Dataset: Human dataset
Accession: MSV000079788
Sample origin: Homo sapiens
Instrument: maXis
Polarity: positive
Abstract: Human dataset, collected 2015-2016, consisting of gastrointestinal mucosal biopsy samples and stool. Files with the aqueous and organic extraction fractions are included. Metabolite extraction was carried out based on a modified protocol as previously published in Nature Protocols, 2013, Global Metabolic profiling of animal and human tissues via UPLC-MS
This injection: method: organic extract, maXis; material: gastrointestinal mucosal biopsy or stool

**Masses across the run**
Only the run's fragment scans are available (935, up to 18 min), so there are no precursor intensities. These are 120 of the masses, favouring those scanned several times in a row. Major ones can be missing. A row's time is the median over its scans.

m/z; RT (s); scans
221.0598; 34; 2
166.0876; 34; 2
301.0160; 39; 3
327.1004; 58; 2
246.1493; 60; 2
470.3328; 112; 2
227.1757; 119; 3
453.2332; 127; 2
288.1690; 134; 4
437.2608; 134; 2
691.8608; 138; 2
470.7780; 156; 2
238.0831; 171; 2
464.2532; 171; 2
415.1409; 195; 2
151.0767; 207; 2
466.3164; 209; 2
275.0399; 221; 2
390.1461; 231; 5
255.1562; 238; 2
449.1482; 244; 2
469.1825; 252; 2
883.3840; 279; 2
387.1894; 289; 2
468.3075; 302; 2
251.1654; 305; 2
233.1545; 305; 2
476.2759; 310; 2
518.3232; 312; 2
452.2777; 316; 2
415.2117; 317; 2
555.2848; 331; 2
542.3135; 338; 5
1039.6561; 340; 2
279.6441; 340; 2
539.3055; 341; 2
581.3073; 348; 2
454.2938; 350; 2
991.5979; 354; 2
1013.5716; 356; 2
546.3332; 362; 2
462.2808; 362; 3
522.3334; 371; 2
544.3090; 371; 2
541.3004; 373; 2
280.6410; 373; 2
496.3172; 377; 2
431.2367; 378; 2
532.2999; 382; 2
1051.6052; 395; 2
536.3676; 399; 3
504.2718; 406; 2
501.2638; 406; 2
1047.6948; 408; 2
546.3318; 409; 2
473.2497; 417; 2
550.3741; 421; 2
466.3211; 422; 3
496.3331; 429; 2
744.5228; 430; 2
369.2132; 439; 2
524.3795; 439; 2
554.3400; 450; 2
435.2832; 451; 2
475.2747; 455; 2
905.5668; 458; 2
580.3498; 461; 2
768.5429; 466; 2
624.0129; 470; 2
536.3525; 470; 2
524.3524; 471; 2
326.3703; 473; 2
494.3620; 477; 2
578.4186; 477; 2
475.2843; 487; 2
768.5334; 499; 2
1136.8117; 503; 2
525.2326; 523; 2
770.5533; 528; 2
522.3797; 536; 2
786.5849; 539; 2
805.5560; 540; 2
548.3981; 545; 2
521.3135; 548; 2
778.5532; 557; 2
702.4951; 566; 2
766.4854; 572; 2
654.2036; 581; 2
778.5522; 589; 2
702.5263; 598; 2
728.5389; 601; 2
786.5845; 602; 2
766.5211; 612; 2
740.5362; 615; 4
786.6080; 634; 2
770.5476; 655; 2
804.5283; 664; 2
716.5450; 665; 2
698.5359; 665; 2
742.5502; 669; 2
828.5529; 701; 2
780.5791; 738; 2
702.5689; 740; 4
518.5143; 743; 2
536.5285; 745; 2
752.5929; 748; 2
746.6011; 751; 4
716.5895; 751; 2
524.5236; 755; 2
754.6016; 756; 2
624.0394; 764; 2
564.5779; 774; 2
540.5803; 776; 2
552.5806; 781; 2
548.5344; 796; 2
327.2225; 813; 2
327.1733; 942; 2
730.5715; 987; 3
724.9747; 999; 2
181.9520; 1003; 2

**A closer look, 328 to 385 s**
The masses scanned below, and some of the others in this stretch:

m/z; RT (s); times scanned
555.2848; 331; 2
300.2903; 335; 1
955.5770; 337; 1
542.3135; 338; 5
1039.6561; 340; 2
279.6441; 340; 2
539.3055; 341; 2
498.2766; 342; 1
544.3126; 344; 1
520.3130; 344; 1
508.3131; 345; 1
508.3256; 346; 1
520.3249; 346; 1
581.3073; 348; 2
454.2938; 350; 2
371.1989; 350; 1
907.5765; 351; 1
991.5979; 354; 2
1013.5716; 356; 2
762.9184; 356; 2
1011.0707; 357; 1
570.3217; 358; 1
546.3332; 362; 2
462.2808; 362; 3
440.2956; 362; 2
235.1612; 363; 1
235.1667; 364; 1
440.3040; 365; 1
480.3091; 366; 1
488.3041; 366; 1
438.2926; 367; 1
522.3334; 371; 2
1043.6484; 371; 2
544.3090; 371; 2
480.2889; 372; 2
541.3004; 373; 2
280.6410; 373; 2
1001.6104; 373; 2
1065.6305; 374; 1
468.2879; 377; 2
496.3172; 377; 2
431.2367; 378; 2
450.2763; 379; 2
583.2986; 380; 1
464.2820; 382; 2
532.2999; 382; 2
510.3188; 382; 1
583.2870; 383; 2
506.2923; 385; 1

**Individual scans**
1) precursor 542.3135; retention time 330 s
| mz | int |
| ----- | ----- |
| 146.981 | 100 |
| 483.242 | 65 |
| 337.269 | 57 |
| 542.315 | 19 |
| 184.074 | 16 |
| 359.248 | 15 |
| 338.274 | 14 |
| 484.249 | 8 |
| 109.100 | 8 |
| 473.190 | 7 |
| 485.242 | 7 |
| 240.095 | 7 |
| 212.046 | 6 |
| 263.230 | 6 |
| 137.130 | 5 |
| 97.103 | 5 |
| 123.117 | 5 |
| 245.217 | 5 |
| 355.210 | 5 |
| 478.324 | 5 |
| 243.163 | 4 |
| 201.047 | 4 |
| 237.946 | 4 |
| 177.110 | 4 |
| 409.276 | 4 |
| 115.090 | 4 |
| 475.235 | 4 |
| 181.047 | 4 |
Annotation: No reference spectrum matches. No confident formula. Mass differences fit C3H9N to 483.242. By mass alone: 97.103 C7H13+.

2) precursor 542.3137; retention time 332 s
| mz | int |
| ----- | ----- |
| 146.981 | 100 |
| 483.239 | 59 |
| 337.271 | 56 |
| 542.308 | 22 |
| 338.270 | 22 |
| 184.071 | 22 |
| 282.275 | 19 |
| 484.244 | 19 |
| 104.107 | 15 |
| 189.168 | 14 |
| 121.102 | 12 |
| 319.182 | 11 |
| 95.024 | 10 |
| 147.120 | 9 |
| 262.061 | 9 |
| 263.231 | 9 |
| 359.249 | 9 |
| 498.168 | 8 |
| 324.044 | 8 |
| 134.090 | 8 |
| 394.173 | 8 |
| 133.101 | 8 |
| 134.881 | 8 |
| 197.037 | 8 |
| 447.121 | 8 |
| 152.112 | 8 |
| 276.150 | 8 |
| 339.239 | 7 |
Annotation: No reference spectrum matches. No confident formula. Mass differences fit C3H9N to 483.239. By mass alone: 121.102 C9H13+, 104.107 C5H14NO+.

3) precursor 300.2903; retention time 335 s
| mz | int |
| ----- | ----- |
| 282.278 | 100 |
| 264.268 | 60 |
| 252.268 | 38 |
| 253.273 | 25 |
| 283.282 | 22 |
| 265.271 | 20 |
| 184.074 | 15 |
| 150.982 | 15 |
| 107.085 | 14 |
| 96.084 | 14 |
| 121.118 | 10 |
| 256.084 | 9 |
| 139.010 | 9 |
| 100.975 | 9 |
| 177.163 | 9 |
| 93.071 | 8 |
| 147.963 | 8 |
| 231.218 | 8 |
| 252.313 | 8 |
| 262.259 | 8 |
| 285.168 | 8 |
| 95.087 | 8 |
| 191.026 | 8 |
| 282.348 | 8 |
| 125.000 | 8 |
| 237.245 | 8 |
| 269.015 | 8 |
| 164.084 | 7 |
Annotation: Composition C18H38NO2+; not identified further.
Fragment ions:
- 93.071 C7H9+
- 95.087 C7H11+
- 107.085 C8H11+
- 252.268 C17H34N+
- 264.268 C18H34N+
- 282.278 C18H36NO+

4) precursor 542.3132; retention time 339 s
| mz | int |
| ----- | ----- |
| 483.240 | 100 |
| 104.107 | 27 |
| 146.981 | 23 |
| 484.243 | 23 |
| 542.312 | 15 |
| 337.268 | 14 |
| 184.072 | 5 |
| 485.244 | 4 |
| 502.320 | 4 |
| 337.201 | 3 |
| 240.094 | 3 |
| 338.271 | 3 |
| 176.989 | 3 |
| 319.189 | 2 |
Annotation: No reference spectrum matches. No confident formula. Mass differences fit C3H9N to 483.240. By mass alone: 104.107 C5H14NO+. Possible markers: 104.107 (choline).

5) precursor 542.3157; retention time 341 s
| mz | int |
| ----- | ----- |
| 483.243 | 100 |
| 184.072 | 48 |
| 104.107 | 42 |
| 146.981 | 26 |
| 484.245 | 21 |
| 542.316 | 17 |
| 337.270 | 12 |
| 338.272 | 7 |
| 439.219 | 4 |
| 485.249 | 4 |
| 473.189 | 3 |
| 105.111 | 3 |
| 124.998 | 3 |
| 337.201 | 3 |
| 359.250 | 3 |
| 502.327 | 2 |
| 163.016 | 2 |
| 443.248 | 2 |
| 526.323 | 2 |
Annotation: Tentative composition C26H50NNaO7P+. A better scan would help confirm this.
Fragment ions:
- 104.107 C5H14NO+
- 146.981 C2H5NaO4P+

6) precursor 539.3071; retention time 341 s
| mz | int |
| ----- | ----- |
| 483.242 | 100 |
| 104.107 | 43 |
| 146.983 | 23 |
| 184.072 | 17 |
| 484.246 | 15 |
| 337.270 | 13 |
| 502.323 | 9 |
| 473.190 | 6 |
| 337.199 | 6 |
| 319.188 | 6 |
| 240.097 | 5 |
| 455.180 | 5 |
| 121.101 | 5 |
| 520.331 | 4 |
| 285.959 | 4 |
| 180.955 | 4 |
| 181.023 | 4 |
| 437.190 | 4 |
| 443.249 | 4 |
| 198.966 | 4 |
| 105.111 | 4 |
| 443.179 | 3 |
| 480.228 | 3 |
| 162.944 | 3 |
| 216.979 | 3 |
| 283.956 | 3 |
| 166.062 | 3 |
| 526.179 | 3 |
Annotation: Composition C24H48N2O9P+; not identified further. This ion alone may not settle the call. Some main peaks are unassigned, so the spectrum may be mixed.

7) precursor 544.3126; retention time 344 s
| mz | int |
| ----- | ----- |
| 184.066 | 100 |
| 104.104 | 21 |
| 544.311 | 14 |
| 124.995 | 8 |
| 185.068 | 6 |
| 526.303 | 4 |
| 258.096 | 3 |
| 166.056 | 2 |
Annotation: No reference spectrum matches. No confident formula.

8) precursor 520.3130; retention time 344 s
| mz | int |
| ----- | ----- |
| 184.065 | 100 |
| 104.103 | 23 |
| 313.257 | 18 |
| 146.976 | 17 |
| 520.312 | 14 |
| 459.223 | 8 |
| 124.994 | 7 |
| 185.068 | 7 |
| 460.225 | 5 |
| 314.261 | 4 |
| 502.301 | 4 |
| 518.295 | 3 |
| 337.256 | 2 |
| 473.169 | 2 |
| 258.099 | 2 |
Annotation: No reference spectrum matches. Candidate ion formulas, none certain: C29H46NO5S+ 0.10.

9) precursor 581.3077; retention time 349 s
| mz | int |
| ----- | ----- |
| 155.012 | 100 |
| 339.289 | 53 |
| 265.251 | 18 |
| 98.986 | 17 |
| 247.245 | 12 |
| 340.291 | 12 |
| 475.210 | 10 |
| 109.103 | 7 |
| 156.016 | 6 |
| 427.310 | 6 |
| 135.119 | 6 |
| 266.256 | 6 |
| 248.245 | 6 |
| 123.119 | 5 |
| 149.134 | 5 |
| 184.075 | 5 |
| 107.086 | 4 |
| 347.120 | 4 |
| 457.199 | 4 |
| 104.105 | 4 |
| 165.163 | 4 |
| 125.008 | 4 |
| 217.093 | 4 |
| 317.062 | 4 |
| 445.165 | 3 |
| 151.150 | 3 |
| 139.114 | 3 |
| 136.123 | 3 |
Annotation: Probably LPI 18:1, C27H51O12P, as [M+H-H2O]+. A better scan would help confirm this.
Fragment ions:
- 98.986 H4O4P+
- 107.086 C8H11+
- 109.103 C8H13+
- 123.119 C9H15+
- 135.119 C10H15+
- 149.134 C11H17+
- 247.245 C18H31+
- 265.251 C18H33O+
- 339.289 C21H39O3+
- 427.310 C24H43O6+

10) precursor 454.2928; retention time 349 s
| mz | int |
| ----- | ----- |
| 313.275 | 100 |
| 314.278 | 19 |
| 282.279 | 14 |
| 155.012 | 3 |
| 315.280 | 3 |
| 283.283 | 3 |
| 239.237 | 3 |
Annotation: lysophosphatidylethanolamine; LPE 16:0; C21H44NO7P; [M+H]+.
Fragment ions:
- 282.279 C18H36NO+
- 313.275 C19H37O3+

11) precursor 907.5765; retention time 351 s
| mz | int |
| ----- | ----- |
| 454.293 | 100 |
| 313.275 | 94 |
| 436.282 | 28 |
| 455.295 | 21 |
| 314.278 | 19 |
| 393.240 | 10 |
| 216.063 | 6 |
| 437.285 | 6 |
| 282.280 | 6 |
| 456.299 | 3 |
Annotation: Comes out with scan 10, and the two masses fit one molecule, C21H44NO7P, as [M+H]+ there and [2M+H]+ here. The ion is then C42H89N2O14P2+.
Fragment ions:
- 216.063 C5H15NO6P+
- 282.280 C18H36NO+

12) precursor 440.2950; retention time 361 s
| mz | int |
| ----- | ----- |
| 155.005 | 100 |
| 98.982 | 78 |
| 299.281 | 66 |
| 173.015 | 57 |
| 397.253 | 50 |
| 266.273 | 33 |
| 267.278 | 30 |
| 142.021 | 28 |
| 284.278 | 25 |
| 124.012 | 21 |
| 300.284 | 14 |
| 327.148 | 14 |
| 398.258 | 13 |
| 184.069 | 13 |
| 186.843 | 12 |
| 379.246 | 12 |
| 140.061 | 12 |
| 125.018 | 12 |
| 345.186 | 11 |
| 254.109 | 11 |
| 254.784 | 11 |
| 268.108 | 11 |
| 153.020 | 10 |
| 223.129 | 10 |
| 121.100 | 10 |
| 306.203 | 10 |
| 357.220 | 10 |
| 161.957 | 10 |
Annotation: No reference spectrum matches. No confident formula. Mass differences fit C2H8NO4P to 299.281.

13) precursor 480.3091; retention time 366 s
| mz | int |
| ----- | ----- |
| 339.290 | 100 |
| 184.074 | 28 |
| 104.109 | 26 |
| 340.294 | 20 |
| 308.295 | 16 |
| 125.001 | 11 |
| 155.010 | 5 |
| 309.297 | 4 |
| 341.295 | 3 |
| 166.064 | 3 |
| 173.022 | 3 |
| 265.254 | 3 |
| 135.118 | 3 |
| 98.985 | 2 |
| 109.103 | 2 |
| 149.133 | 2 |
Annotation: Composition C23H47NO7P+; not identified further. Likely class: Glycerophospholipids.
Fragment ions:
- 104.109 C5H14NO+
- 125.001 C2H6O4P+
- 155.010 C3H8O5P+
- 308.295 C20H38NO+
- 339.290 C21H39O3+

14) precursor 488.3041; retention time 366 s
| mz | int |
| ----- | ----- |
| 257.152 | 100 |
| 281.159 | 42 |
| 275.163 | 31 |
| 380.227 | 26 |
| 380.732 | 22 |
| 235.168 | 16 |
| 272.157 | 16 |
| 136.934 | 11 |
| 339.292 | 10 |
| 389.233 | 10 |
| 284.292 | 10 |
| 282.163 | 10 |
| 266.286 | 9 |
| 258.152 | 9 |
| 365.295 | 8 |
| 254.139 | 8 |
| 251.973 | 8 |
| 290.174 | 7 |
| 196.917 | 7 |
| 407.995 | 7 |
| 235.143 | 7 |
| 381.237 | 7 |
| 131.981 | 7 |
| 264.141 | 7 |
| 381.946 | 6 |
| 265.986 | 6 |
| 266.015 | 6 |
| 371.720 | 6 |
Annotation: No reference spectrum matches. No confident formula.

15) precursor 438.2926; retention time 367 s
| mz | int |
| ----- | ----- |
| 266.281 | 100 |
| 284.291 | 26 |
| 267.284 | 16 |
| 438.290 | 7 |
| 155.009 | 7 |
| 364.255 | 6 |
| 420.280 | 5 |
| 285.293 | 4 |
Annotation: Tentative composition C21H45NO6P+. A better scan would help confirm this.

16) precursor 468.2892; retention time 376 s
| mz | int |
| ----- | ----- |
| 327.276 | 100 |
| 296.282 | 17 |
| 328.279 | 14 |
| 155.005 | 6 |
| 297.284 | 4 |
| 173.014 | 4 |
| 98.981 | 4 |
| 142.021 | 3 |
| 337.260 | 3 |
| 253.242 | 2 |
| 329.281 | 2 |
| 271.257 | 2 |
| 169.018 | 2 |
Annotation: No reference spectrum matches. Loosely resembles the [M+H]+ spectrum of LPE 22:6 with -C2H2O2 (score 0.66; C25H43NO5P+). No confident formula.

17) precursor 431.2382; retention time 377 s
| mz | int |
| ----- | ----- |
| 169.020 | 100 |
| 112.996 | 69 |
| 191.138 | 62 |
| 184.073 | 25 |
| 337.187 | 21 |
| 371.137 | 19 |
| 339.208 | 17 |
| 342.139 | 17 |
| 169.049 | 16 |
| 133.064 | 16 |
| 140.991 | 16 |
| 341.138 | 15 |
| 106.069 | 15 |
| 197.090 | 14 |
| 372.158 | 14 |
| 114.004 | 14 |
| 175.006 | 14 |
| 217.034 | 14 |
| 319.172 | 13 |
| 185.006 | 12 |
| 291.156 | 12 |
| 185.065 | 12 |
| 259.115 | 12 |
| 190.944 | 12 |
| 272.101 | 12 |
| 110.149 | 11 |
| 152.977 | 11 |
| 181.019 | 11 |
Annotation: Tentative composition C23H36NaO6+. This ion alone may not settle the call. Some main peaks are unassigned, so the spectrum may be mixed.

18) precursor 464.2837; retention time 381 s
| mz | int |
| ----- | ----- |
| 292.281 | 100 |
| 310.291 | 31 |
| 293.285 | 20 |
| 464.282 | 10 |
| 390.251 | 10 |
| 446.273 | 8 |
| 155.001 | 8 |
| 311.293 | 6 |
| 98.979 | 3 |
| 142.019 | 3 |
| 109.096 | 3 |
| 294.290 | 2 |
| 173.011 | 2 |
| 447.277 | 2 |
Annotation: Tentative composition C26H42NO4S+. A better scan would help confirm this.

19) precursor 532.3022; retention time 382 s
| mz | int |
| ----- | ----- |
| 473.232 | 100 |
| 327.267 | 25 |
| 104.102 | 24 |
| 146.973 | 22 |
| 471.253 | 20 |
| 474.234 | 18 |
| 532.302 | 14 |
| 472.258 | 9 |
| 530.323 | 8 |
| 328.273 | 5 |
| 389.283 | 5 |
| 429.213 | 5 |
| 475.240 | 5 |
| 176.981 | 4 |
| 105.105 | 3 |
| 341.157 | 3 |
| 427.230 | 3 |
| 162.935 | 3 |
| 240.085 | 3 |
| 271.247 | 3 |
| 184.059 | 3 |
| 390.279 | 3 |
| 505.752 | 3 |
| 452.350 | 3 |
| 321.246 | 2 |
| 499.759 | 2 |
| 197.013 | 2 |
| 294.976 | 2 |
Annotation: Tentative composition C24H48NNaO8P+. Likely class: Glycerophospholipids.
Fragment ions:
- 471.253 C22H41NaO7P+
- 473.232 C21H39NaO8P+
- 532.302 C24H48NNaO8P+ (precursor)

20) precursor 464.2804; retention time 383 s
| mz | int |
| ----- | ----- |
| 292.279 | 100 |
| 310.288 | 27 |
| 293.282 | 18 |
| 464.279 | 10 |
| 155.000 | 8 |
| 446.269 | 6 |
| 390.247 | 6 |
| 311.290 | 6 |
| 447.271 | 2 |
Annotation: Tentative composition C26H42NO4S+. A better scan would help confirm this.
Fragment ions:
- 390.247 C23H36NO2S+

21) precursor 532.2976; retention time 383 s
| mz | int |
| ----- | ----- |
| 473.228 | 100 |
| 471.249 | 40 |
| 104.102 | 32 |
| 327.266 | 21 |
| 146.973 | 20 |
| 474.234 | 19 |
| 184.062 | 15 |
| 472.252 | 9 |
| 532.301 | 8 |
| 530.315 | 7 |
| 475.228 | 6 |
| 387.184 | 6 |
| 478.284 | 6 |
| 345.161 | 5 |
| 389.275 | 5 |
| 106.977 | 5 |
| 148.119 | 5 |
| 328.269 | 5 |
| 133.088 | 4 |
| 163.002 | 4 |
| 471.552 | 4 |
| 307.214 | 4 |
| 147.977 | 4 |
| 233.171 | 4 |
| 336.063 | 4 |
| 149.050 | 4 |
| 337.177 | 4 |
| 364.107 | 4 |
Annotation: Tentative composition C26H47NO8P+. A better scan would help confirm this.
Fragment ions:
- 133.088 C6H13O3+
- 184.062 C8H10NO4+
- 471.249 C24H40O7P+
- 473.228 C23H38O8P+
- 532.301 C26H47NO8P+ (precursor)

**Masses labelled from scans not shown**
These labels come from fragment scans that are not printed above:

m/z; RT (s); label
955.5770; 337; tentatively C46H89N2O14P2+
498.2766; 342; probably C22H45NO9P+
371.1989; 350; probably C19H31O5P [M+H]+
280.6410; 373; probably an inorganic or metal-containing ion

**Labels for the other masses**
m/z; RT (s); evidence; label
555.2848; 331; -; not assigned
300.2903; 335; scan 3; C18H38NO2+
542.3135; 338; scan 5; tentatively C26H50NNaO7P+
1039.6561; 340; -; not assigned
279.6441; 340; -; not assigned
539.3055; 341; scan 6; probably C24H48N2O9P+ (the spectrum may be mixed)
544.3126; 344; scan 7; not assigned
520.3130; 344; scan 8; not assigned
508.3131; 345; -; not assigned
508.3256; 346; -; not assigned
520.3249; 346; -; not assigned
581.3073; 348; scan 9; likely LPI 18:1, C27H51O12P [M+H-H2O]+
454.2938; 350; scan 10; LPE 16:0, C21H44NO7P [M+H]+
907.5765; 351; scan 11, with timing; probably [2M+H]+ of the molecule that gives 454.2938 (LPE 16:0)
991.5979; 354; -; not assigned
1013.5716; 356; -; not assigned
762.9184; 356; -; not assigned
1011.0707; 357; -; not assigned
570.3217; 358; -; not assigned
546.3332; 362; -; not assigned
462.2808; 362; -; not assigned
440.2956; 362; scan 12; not assigned
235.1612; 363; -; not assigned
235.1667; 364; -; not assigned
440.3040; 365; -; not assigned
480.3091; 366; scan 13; C23H47NO7P+
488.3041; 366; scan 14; not assigned
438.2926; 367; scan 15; tentatively C21H45NO6P+
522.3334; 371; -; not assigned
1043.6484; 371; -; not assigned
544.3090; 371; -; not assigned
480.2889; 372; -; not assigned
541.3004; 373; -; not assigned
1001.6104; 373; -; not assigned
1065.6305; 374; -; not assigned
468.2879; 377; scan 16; not assigned
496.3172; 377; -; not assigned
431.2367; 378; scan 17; tentatively C23H36NaO6+ (the spectrum may be mixed)
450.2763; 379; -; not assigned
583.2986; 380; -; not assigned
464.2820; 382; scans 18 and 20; tentatively C26H42NO4S+
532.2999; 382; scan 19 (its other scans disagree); tentatively C24H48NNaO8P+
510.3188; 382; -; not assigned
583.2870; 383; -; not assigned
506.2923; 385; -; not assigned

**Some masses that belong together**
- At 350 s, 2 masses probably come from one molecule, LPE 16:0 (C21H44NO7P): 454.2938 [M+H]+ and 907.5765 [2M+H]+.